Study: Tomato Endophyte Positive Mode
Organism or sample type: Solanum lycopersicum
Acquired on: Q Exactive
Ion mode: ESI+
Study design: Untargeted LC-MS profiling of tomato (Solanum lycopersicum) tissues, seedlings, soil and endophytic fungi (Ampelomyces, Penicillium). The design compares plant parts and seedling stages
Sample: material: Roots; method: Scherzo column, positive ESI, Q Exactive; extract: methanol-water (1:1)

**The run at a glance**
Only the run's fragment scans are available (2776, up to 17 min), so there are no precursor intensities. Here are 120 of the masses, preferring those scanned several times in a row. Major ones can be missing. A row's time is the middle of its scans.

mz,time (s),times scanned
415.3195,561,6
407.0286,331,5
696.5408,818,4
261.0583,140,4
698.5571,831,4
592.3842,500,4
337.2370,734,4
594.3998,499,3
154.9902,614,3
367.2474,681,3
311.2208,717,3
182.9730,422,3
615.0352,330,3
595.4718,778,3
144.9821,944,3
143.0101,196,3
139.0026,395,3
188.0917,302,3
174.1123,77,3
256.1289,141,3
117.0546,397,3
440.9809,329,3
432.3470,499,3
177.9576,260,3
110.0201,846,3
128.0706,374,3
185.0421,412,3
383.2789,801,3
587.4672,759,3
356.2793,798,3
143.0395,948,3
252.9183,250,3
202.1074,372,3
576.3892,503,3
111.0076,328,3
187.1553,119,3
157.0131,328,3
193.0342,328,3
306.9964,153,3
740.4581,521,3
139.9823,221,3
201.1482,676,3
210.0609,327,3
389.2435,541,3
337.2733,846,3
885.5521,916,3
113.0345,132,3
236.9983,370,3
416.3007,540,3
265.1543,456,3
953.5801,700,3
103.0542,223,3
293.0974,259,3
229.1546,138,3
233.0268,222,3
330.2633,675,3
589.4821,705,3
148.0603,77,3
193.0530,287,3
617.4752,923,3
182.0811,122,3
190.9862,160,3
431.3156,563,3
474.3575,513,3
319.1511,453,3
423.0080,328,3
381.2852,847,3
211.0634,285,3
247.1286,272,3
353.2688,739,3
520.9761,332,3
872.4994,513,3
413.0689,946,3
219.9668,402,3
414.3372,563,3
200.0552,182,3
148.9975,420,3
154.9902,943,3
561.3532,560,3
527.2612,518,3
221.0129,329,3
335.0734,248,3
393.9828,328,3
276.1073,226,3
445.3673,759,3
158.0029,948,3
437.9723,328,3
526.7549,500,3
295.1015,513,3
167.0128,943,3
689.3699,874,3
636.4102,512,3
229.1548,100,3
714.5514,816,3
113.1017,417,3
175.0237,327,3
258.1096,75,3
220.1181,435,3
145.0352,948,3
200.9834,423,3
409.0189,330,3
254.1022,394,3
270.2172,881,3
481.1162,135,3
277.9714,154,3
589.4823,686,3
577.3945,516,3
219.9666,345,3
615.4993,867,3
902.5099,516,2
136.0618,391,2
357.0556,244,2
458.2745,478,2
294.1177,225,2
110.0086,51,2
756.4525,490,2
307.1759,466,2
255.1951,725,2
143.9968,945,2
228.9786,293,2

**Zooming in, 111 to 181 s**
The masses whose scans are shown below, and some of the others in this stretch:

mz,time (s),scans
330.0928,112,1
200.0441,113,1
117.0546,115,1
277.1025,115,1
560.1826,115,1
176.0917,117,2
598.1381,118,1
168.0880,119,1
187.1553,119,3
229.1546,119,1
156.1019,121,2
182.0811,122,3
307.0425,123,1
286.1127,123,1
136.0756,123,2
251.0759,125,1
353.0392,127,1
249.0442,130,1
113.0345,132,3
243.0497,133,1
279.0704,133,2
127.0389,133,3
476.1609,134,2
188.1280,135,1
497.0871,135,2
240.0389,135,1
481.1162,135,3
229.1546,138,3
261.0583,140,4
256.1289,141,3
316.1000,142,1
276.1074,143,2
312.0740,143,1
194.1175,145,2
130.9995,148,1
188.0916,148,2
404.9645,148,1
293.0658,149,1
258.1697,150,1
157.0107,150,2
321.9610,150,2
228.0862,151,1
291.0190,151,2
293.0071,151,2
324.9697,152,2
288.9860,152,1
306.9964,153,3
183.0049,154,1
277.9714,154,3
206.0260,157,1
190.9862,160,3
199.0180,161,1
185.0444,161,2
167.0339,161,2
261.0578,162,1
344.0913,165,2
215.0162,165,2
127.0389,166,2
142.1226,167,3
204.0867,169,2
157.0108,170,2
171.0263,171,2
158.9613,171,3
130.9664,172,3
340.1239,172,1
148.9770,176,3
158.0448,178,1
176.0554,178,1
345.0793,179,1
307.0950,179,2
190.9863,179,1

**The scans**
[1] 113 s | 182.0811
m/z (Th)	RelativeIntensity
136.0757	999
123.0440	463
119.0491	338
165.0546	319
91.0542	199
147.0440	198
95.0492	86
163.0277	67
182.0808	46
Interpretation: [M+H]+, C9H11NO3, NC(Cc1ccc(O)cc1)C(=O)O, Tyrosine [level 2]. Compound class: Organic acids and derivatives / Carboxylic acids and derivatives.
Fragment ions:
- m/z 182.0808 C9H12NO3+ precursor
- m/z 165.0546 C9H9O3+ loss of NH3
- m/z 147.0440 C9H7O2+ loss of H2O + NH3
- m/z 136.0757 C8H10NO+ loss of CH2O2
- m/z 123.0440 C7H7O2+ loss of C2H5NO
- m/z 119.0491 C8H7O+ loss of CH5NO2
- m/z 95.0492 C6H7O+ loss of C3H5NO2
- m/z 91.0542 C7H7+ loss of C2H5NO3

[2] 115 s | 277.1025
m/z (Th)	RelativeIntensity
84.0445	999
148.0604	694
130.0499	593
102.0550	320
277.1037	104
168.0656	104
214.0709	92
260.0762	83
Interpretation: .gamma.-Glutamyl-L-glutamic Acid, C10H16N2O7, [M+H]+, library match (level 2). SMILES NC(CCC(=O)NC(CCC(=O)O)C(=O)O)C(=O)O Isomers are not excluded. Compound class: Organic acids and derivatives / Carboxylic acids and derivatives.
Fragment ions:
- m/z 277.1037 C10H17N2O7+ precursor
- m/z 260.0762 C10H14NO7+ loss of NH3
- m/z 214.0709 C9H12NO5+ loss of CH5NO2
- m/z 168.0656 C8H10NO3+
- m/z 148.0604 C5H10NO4+ (*NC(CCC(=O)O)C(=O)O)
- m/z 130.0499 C5H8NO3+ (*C(=O)CCC(N)C(=O)O)
- m/z 102.0550 C4H8NO2+ (*CCC(N)C(=O)O)
- m/z 84.0445 C4H6NO+

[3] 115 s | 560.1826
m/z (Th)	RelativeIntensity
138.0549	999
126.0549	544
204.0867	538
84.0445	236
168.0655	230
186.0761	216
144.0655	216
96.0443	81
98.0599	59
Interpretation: Ion formula C20H34NO17+; adduct and structure open. Confidence 0.99. Likely class: Organooxygen compounds.
Fragment ions:
- m/z 204.0867 C8H14NO5+
- m/z 186.0761 C8H12NO4+
- m/z 168.0655 C8H10NO3+
- m/z 144.0655 C6H10NO3+
- m/z 138.0549 C7H8NO2+
- m/z 126.0549 C6H8NO2+
- m/z 98.0599 C5H8NO+
- m/z 96.0443 C5H6NO+
- m/z 84.0445 C4H6NO+

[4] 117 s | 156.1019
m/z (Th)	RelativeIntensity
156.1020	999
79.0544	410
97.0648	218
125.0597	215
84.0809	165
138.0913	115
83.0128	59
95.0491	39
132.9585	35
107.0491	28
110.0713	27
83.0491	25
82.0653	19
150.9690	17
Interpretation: Ion formula C8H14NO2+; adduct and structure open. Confidence 0.99.
Fragment ions:
- m/z 156.1020 C8H14NO2+ precursor
- m/z 138.0913 C8H12NO+ loss of H2O
- m/z 125.0597 C7H9O2+ loss of CH5N
- m/z 107.0491 C7H7O+
- m/z 97.0648 C6H9O+ loss of C2H5NO
- m/z 95.0491 C6H7O+ loss of C2H7NO
- m/z 84.0809 C5H10N+ loss of C3H4O2
- m/z 83.0491 C5H7O+ loss of C3H7NO
- m/z 83.0128 C4H3O2+ loss of C4H11N
- m/z 82.0653 C5H8N+ loss of C3H6O2
- m/z 79.0544 C6H7+ loss of C2H7NO2

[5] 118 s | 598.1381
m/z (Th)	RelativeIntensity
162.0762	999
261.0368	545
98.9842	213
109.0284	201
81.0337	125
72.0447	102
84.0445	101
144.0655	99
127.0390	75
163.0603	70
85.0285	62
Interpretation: Ion formula C18H33NO19P+; adduct and structure open. Confidence 0.94. Likely class: Organooxygen compounds.
Fragment ions:
- m/z 261.0368 C6H14O9P+
- m/z 163.0603 C6H11O5+
- m/z 162.0762 C6H12NO4+
- m/z 144.0655 C6H10NO3+
- m/z 127.0390 C6H7O3+
- m/z 109.0284 C6H5O2+
- m/z 98.9842 H4O4P+
- m/z 85.0285 C4H5O2+
- m/z 84.0445 C4H6NO+
- m/z 81.0337 C5H5O+
- m/z 72.0447 C3H6NO+

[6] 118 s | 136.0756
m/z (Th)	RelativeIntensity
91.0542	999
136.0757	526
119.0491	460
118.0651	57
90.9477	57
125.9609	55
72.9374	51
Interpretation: Ion formula C8H10NO+; adduct and structure open. Confidence 1.00.
Fragment ions:
- m/z 136.0757 C8H10NO+ precursor
- m/z 119.0491 C8H7O+ loss of NH3
- m/z 118.0651 C8H8N+ loss of H2O
- m/z 91.0542 C7H7+ loss of CH3NO

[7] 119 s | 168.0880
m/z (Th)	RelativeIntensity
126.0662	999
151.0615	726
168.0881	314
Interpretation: C6H10N5O+; most likely C6H9N5O as [M+H]+. No structure assigned. Confidence 0.99. Likely class: Diazines.
Fragment ions:
- m/z 168.0881 C6H10N5O+ precursor
- m/z 151.0615 C6H7N4O+ loss of NH3
- m/z 126.0662 C5H8N3O+ loss of CH2N2

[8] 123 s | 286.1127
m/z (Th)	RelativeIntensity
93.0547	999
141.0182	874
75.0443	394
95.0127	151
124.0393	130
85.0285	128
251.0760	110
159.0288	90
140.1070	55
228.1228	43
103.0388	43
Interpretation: C9H20NO9+; most likely C9H16O9 as [M+NH4]+. No structure assigned. Confidence 0.99.
Fragment ions:
- m/z 251.0760 C9H15O8+ loss of H2O + NH3
- m/z 159.0288 C6H7O5+
- m/z 141.0182 C6H5O4+
- m/z 103.0388 C4H7O3+
- m/z 95.0127 C5H3O2+
- m/z 93.0547 C3H9O3+
- m/z 85.0285 C4H5O2+
- m/z 75.0443 C3H7O2+

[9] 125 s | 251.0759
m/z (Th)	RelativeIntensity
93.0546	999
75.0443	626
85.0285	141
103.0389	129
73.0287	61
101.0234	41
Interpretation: Comes out with scan 8, and together they fit one molecule, C9H16O9, as [M+NH4]+ there and [M+H-H2O]+ here. So this ion is probably C9H15O8+.
Ranked candidates for C9H14O8 [M+H]+:
- 19% O=C1OC(C(O)CO)C(OCC(O)CO)=C1O
- 12% O=C1OC(C(O)CO)C(O)=C1OCC(O)CO
- 5% O=C1OC(C(CO)OCC(O)CO)C(O)=C1O
- 64% other
Fragment ions:
- m/z 103.0389 C4H7O3+
- m/z 101.0234 C4H5O3+
- m/z 93.0546 C3H9O3+
- m/z 85.0285 C4H5O2+
- m/z 75.0443 C3H7O2+
- m/z 73.0287 C3H5O2+

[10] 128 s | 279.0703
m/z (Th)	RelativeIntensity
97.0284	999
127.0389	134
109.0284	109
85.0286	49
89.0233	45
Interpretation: Ion formula C10H15O9+; adduct and structure open. Confidence 0.99.
Fragment ions:
- m/z 127.0389 C6H7O3+
- m/z 109.0284 C6H5O2+
- m/z 97.0284 C5H5O2+
- m/z 89.0233 C3H5O3+
- m/z 85.0286 C4H5O2+

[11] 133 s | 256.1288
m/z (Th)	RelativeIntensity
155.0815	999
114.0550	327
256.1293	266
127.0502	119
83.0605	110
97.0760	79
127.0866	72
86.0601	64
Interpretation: Ion formula C11H18N3O4+; adduct and structure open. Confidence 0.96.
Fragment ions:
- m/z 256.1293 C11H18N3O4+ precursor
- m/z 155.0815 C7H11N2O2+
- m/z 127.0866 C6H11N2O+
- m/z 127.0502 C5H7N2O2+
- m/z 114.0550 C5H8NO2+
- m/z 97.0760 C5H9N2+
- m/z 86.0601 C4H8NO+
- m/z 83.0605 C4H7N2+

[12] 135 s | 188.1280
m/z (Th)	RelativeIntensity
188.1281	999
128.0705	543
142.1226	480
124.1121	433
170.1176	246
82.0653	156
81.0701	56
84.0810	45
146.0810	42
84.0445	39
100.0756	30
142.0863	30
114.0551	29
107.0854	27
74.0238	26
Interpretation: C9H18NO3+; most likely C9H17NO3 as [M+H]+. No structure assigned. Confidence 0.84. Likely class: Carboxylic acids and derivatives.
Ranked candidates for C9H17NO3 [M+H]+:
- 10% 1-butyl-4-hydroxypyrrolidine-2-carboxylic acid, CCCCN1CC(O)CC1C(=O)O
- 90% other
Fragment ions:
- m/z 188.1281 C9H18NO3+ precursor
- m/z 170.1176 C9H16NO2+ loss of H2O
- m/z 146.0810 C6H12NO3+ loss of C3H6
- m/z 142.1226 C8H16NO+ loss of CH2O2
- m/z 142.0863 C7H12NO2+ loss of C2H6O
- m/z 128.0705 C6H10NO2+ loss of C3H8O
- m/z 124.1121 C8H14N+ loss of CH2O2 + H2O
- m/z 114.0551 C5H8NO2+ loss of C4H10O
- m/z 107.0854 C8H11+
- m/z 100.0756 C5H10NO+ loss of C4H8O2
- m/z 84.0810 C5H10N+
- m/z 84.0445 C4H6NO+
- m/z 82.0653 C5H8N+
- m/z 81.0701 C6H9+
- m/z 74.0238 C2H4NO2+

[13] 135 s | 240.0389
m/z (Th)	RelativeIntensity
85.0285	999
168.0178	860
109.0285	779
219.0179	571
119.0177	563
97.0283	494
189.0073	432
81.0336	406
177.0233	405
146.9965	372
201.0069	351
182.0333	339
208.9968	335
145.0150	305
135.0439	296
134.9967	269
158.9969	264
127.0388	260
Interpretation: Probably not a sample metabolite as such: calcium adduct ion, CaC6H13N2O4Na+. Confidence 0.69.

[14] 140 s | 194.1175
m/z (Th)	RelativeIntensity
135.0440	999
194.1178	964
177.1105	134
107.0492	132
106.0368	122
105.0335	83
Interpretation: Ion formula C11H16NO2+; adduct and structure open. Confidence 1.00.
Fragment ions:
- m/z 194.1178 C11H16NO2+ precursor
- m/z 135.0440 C8H7O2+ loss of C3H9N
- m/z 107.0492 C7H7O+ loss of C4H9NO
- m/z 105.0335 C7H5O+ loss of C4H11NO

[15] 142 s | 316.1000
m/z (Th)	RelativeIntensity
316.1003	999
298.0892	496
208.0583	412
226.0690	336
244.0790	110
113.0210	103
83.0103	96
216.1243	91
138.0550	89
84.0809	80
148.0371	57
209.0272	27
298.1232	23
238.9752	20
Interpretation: Level 3: C11H19NO8 | [M+Na]+ | N-Acetylmuramic Acid or isomer | CC(O)=NC1C(O)OC(CO)C(O)C1OC(C)C(=O)O.
Fragment ions:
- m/z 316.1003 C11H19NNaO8+ precursor
- m/z 298.0892 C11H17NNaO7+ loss of H2O
- m/z 244.0790 C8H15NNaO6+ loss of C3H4O2
- m/z 226.0690 C8H13NNaO5+ loss of C3H6O3
- m/z 208.0583 C8H11NNaO4+
- m/z 148.0371 C6H7NNaO2+
- m/z 138.0550 C7H8NO2+
- m/z 113.0210 C3H6NaO3+
- m/z 83.0103 C2H4NaO2+

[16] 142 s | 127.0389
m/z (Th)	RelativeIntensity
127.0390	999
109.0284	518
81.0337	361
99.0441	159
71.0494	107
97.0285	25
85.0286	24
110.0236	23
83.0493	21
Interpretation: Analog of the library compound (Cc1cc(O)c(C)o1); mass difference +13.9793, +O -H2. That gives C6H6O3 ([M+H]+). Reads as CH2 oxidized to a carbonyl. The formula is firmer than the structure.
Fragment ions:
- m/z 127.0390 C6H7O3+ precursor
- m/z 109.0284 C6H5O2+ loss of H2O
- m/z 99.0441 C5H7O2+ loss of CO
- m/z 85.0286 C4H5O2+ loss of C2H2O
- m/z 81.0337 C5H5O+ loss of CH2O2
- m/z 71.0494 C4H7O+ loss of C2O2

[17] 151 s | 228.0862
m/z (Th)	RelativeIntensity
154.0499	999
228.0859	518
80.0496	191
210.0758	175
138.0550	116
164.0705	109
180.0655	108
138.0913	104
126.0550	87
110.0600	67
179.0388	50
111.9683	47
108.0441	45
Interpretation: Ion formula C10H14NO5+; adduct and structure open. Confidence 0.99.
Fragment ions:
- m/z 228.0859 C10H14NO5+ precursor
- m/z 210.0758 C10H12NO4+ loss of H2O
- m/z 180.0655 C9H10NO3+ loss of CH4O2
- m/z 164.0705 C9H10NO2+ loss of CH2O2 + H2O
- m/z 154.0499 C7H8NO3+ loss of C3H6O2
- m/z 138.0913 C8H12NO+ loss of C2H2O4
- m/z 138.0550 C7H8NO2+ loss of C3H6O3
- m/z 126.0550 C6H8NO2+
- m/z 110.0600 C6H8NO+
- m/z 108.0441 C6H6NO+
- m/z 80.0496 C5H6N+

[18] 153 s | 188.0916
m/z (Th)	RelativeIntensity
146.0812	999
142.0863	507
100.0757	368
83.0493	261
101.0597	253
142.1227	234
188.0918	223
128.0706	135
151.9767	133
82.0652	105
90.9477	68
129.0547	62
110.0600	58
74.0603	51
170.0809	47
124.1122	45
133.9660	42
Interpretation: C8H14NO4+; most likely C8H13NO4 as [M+H]+. No structure assigned. Confidence 0.81.
Fragment ions:
- m/z 188.0918 C8H14NO4+ precursor
- m/z 170.0809 C8H12NO3+ loss of H2O
- m/z 146.0812 C6H12NO3+ loss of C2H2O
- m/z 142.0863 C7H12NO2+ loss of CH2O2
- m/z 129.0547 C6H9O3+ loss of C2H5NO
- m/z 128.0706 C6H10NO2+ loss of C2H4O2
- m/z 110.0600 C6H8NO+ loss of C2H6O3
- m/z 101.0597 C5H9O2+ loss of C3H5NO2
- m/z 100.0757 C5H10NO+ loss of C3H4O3
- m/z 83.0493 C5H7O+
- m/z 82.0652 C5H8N+
- m/z 74.0603 C3H8NO+

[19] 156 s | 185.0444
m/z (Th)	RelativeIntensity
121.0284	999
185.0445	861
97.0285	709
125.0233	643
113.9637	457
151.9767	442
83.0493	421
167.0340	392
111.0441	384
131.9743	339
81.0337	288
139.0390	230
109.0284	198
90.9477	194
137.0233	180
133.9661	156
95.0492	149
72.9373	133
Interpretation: Ion formula C8H9O5+; adduct and structure open. Confidence 0.99.
Fragment ions:
- m/z 185.0445 C8H9O5+ precursor
- m/z 167.0340 C8H7O4+ loss of H2O
- m/z 139.0390 C7H7O3+ loss of CH2O2
- m/z 137.0233 C7H5O3+ loss of CH4O2
- m/z 125.0233 C6H5O3+ loss of C2H4O2
- m/z 121.0284 C7H5O2+ loss of CH2O2 + H2O
- m/z 111.0441 C6H7O2+ loss of C2H2O3
- m/z 109.0284 C6H5O2+ loss of C2H4O3
- m/z 97.0285 C5H5O2+ loss of C3H4O3
- m/z 95.0492 C6H7O+ loss of C2H2O4
- m/z 83.0493 C5H7O+
- m/z 81.0337 C5H5O+

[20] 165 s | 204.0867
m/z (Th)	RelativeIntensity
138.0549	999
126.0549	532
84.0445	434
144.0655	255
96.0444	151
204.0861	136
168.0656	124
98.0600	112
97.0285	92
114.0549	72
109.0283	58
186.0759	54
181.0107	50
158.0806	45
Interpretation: [M+H-H2O]+ of N-acetylglucosamine (C8H15NO6); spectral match. CC(=O)NC1C(O)OC(CO)C(O)C1O The spectrum does not separate it from N-Acetyl-D-Mannosamine (CC(O)=NC(C=O)C(O)C(O)C(O)CO).
Fragment ions:
- m/z 204.0861 C8H14NO5+ precursor
- m/z 186.0759 C8H12NO4+ loss of H2O
- m/z 168.0656 C8H10NO3+ loss of 2 H2O
- m/z 144.0655 C6H10NO3+ loss of C2H4O2
- m/z 138.0549 C7H8NO2+
- m/z 126.0549 C6H8NO2+ loss of C2H6O3
- m/z 114.0549 C5H8NO2+ loss of C3H6O3
- m/z 109.0283 C6H5O2+
- m/z 98.0600 C5H8NO+
- m/z 97.0285 C5H5O2+
- m/z 96.0444 C5H6NO+
- m/z 84.0445 C4H6NO+

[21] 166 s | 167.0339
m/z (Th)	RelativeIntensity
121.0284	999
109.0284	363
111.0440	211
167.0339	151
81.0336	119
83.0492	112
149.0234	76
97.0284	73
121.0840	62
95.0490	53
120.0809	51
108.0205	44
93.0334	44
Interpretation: Ion formula C8H7O4+; adduct and structure open. Confidence 0.99.
Fragment ions:
- m/z 167.0339 C8H7O4+ precursor
- m/z 149.0234 C8H5O3+ loss of H2O
- m/z 121.0284 C7H5O2+ loss of CH2O2
- m/z 111.0440 C6H7O2+ loss of C2O2
- m/z 109.0284 C6H5O2+ loss of C2H2O2
- m/z 97.0284 C5H5O2+ loss of C3H2O2
- m/z 95.0490 C6H7O+ loss of C2O3
- m/z 93.0334 C6H5O+ loss of C2H2O3
- m/z 83.0492 C5H7O+ loss of C3O3
- m/z 81.0336 C5H5O+ loss of C3H2O3

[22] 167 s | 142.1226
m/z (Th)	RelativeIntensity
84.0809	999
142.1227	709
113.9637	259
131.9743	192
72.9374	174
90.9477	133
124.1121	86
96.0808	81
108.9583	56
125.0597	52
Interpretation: C8H16NO+; most likely C8H15NO as [M+H]+. No structure assigned. Confidence 0.72.
Ranked candidates for C8H15NO [M+H]+:
- 25% Hygrine, CC(=O)CC1CCCN1C
- 10% Pelletierine, CC(=O)CC1CCCCN1
- 65% other
Fragment ions:
- m/z 142.1227 C8H16NO+ precursor
- m/z 124.1121 C8H14N+ loss of H2O
- m/z 96.0808 C6H10N+ loss of C2H6O
- m/z 84.0809 C5H10N+ loss of C3H6O

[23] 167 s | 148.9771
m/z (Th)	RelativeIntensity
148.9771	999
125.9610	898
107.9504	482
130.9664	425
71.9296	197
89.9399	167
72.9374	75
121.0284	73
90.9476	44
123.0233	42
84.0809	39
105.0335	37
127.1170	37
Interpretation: Probably not a sample metabolite as such: iron adduct ion, FeC2H7NO3+. Confidence 0.97.

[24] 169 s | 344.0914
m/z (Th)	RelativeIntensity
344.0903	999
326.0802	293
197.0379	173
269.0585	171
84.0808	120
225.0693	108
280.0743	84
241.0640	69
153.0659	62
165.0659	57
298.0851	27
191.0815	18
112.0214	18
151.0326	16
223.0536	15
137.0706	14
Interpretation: C13H18N3O6S+; most likely C13H17N3O6S as [M+H]+. No structure assigned. Confidence 0.72.
Fragment ions:
- m/z 344.0903 C13H18N3O6S+ precursor
- m/z 326.0802 C13H16N3O5S+ loss of H2O
- m/z 298.0851 C12H16N3O4S+ loss of CH2O2
- m/z 280.0743 C12H14N3O3S+ loss of CH2O2 + H2O
- m/z 269.0585 C11H13N2O4S+ loss of C2H5NO2
- m/z 241.0640 C10H13N2O3S+
- m/z 225.0693 C10H13N2O2S+
- m/z 223.0536 C10H11N2O2S+
- m/z 197.0379 C8H9N2O2S+
- m/z 191.0815 C10H11N2O2+
- m/z 165.0659 C8H9N2O2+
- m/z 153.0659 C7H9N2O2+
- m/z 151.0326 C7H7N2S+
- m/z 137.0706 C7H9N2O+
- m/z 112.0214 C5H6NS+
- m/z 84.0808 C5H10N+

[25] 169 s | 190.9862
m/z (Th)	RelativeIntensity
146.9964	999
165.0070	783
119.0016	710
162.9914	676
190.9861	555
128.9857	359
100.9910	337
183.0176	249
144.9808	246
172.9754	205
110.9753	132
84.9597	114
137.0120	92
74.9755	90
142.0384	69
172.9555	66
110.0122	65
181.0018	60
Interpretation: Probably not a sample metabolite as such: calcium adduct ion, CaC4H7O6+. Confidence 0.96.

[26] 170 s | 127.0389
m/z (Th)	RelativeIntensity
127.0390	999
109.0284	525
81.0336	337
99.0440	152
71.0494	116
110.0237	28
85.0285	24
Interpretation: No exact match. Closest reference: a known compound, Cc1cc(O)c(C)o1 ([M+H]+ 113.0597), shifted by +13.9793 (+O -H2). That gives C6H6O3 ([M+H]+). Probably CH2 oxidized to a carbonyl; the site is not known. The scaffold is a hypothesis.
Fragment ions:
- m/z 127.0390 C6H7O3+ precursor
- m/z 109.0284 C6H5O2+ loss of H2O
- m/z 99.0440 C5H7O2+ loss of CO
- m/z 85.0285 C4H5O2+ loss of C2H2O
- m/z 81.0336 C5H5O+ loss of CH2O2
- m/z 71.0494 C4H7O+ loss of C2O2

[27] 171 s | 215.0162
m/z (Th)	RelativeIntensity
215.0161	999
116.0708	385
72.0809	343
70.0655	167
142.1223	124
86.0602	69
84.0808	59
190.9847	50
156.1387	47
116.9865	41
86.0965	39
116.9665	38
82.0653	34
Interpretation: Reads as inorganic or metal-containing ion. This scan alone may not settle the call. Confidence 0.78.

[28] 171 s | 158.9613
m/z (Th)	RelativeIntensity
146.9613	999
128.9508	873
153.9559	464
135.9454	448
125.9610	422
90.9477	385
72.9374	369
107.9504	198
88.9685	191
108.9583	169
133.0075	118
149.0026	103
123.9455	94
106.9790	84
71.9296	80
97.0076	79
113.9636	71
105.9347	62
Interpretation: Reads as salt cluster ion. Confidence 0.80.

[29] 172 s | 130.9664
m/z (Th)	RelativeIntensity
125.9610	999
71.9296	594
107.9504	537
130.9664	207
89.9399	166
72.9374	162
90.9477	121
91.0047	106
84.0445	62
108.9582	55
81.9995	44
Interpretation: Reads as inorganic or metal-containing ion. Confidence 0.80.

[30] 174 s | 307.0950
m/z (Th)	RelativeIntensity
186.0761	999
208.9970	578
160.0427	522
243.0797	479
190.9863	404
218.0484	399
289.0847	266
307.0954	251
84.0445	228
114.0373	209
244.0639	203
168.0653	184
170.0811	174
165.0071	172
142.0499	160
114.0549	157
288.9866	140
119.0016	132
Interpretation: Ion formula probably C11H19N2O6S+. Confidence 0.52.
Fragment ions:
- m/z 307.0954 C11H19N2O6S+ precursor
- m/z 289.0847 C11H17N2O5S+ loss of H2O
- m/z 244.0639 C10H14NO4S+ loss of CH5NO2
- m/z 243.0797 C10H15N2O3S+ loss of CH2O2 + H2O
- m/z 218.0484 C8H12NO4S+ loss of C3H7NO2
- m/z 186.0761 C8H12NO4+
- m/z 170.0811 C8H12NO3+
- m/z 168.0653 C8H10NO3+
- m/z 160.0427 C6H10NO2S+
- m/z 142.0499 C6H8NO3+
- m/z 114.0549 C5H8NO2+
- m/z 114.0373 C5H8NS+
- m/z 84.0445 C4H6NO+

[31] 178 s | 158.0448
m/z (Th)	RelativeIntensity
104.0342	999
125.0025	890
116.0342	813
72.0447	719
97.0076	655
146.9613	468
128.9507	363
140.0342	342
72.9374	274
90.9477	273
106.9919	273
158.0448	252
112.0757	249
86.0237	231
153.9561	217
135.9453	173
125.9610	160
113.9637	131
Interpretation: Ion formula C6H8NO4+; adduct and structure open. Much of the strong signal is not assigned to this ion.

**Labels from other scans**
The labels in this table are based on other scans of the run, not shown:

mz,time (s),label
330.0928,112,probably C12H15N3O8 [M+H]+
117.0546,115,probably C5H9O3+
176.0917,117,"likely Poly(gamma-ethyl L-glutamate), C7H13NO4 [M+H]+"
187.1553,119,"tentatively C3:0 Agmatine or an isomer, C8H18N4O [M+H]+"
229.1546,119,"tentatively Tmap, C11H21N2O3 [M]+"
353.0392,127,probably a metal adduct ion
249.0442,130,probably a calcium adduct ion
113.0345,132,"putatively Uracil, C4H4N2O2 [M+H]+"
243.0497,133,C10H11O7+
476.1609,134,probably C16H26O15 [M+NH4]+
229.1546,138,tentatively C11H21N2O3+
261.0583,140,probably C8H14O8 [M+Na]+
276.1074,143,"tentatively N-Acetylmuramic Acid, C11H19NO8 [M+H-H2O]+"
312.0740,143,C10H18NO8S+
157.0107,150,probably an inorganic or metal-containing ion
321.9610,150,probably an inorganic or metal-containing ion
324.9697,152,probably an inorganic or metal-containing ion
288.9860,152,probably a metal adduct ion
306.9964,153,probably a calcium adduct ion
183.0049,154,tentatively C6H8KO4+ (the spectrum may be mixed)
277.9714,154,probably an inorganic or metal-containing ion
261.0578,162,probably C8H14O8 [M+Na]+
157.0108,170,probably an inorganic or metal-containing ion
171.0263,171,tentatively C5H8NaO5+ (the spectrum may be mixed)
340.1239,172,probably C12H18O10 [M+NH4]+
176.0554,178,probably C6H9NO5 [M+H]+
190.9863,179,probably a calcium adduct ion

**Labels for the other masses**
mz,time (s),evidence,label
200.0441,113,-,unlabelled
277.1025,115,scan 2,"putatively .gamma.-Glutamyl-L-glutamic Acid, C10H16N2O7 [M+H]+"
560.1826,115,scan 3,C20H34NO17+
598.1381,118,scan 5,C18H33NO19P+
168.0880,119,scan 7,probably C6H9N5O [M+H]+
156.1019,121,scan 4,C8H14NO2+
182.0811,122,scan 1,"putatively Tyrosine, C9H11NO3 [M+H]+"
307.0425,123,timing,probably [M+K]+ of the molecule that gives 286.1127 (C9H16O9)
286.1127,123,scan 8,probably C9H16O9 [M+NH4]+
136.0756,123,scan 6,C8H10NO+
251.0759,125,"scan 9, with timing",probably [M+H-H2O]+ of the molecule that gives 286.1127 (C9H16O9)
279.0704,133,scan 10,C10H15O9+
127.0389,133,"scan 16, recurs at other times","probably C6H6O3 [M+H]+ (perhaps background, or a peak's tail)"
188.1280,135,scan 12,probably C9H17NO3 [M+H]+
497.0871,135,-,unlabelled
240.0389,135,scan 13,probably a calcium adduct ion
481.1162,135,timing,probably [M+Na]+ of the molecule that gives 476.1609 (C16H26O15)
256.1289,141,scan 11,C11H18N3O4+
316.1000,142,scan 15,"tentatively N-Acetylmuramic Acid or an isomer, C11H19NO8 [M+Na]+"
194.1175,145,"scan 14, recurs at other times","C11H16NO2+ (perhaps background, or a peak's tail)"
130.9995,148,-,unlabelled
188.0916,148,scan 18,probably C8H13NO4 [M+H]+
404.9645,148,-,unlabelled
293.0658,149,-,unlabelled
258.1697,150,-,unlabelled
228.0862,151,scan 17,C10H14NO5+
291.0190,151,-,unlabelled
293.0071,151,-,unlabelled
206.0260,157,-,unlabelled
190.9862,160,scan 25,probably a calcium adduct ion
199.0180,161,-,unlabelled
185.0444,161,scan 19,C8H9O5+
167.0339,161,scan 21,C8H7O4+
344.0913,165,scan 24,probably C13H17N3O6S [M+H]+
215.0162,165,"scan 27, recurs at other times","probably an inorganic or metal-containing ion (perhaps background, or a peak's tail)"
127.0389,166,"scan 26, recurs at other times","probably C6H6O3 [M+H]+ (perhaps background, or a peak's tail)"
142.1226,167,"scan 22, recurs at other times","probably C8H15NO [M+H]+ (perhaps background, or a peak's tail)"
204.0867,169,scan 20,"putatively N-acetylglucosamine or an isomer, C8H15NO6 [M+H-H2O]+"
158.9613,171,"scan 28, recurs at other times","probably a salt cluster ion (perhaps background, or a peak's tail)"
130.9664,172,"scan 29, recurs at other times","probably an inorganic or metal-containing ion (perhaps background, or a peak's tail)"
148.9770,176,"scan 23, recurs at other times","probably an iron adduct ion (perhaps background, or a peak's tail)"
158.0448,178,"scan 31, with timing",probably [M+H-H2O]+ of the molecule that gives 176.0554 (C6H9NO5)
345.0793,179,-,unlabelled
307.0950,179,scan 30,tentatively C11H19N2O6S+

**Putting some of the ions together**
- At 123 s, 3 masses probably come from one molecule, C9H16O9: 286.1127 [M+NH4]+, 307.0425 [M+K]+ and 251.0759 [M+H-H2O]+.
- At 134 s, 2 masses probably come from one molecule, C16H26O15: 476.1609 [M+NH4]+ and 481.1162 [M+Na]+.
- At 178 s, 2 masses probably come from one molecule, C6H9NO5: 176.0554 [M+H]+ and 158.0448 [M+H-H2O]+.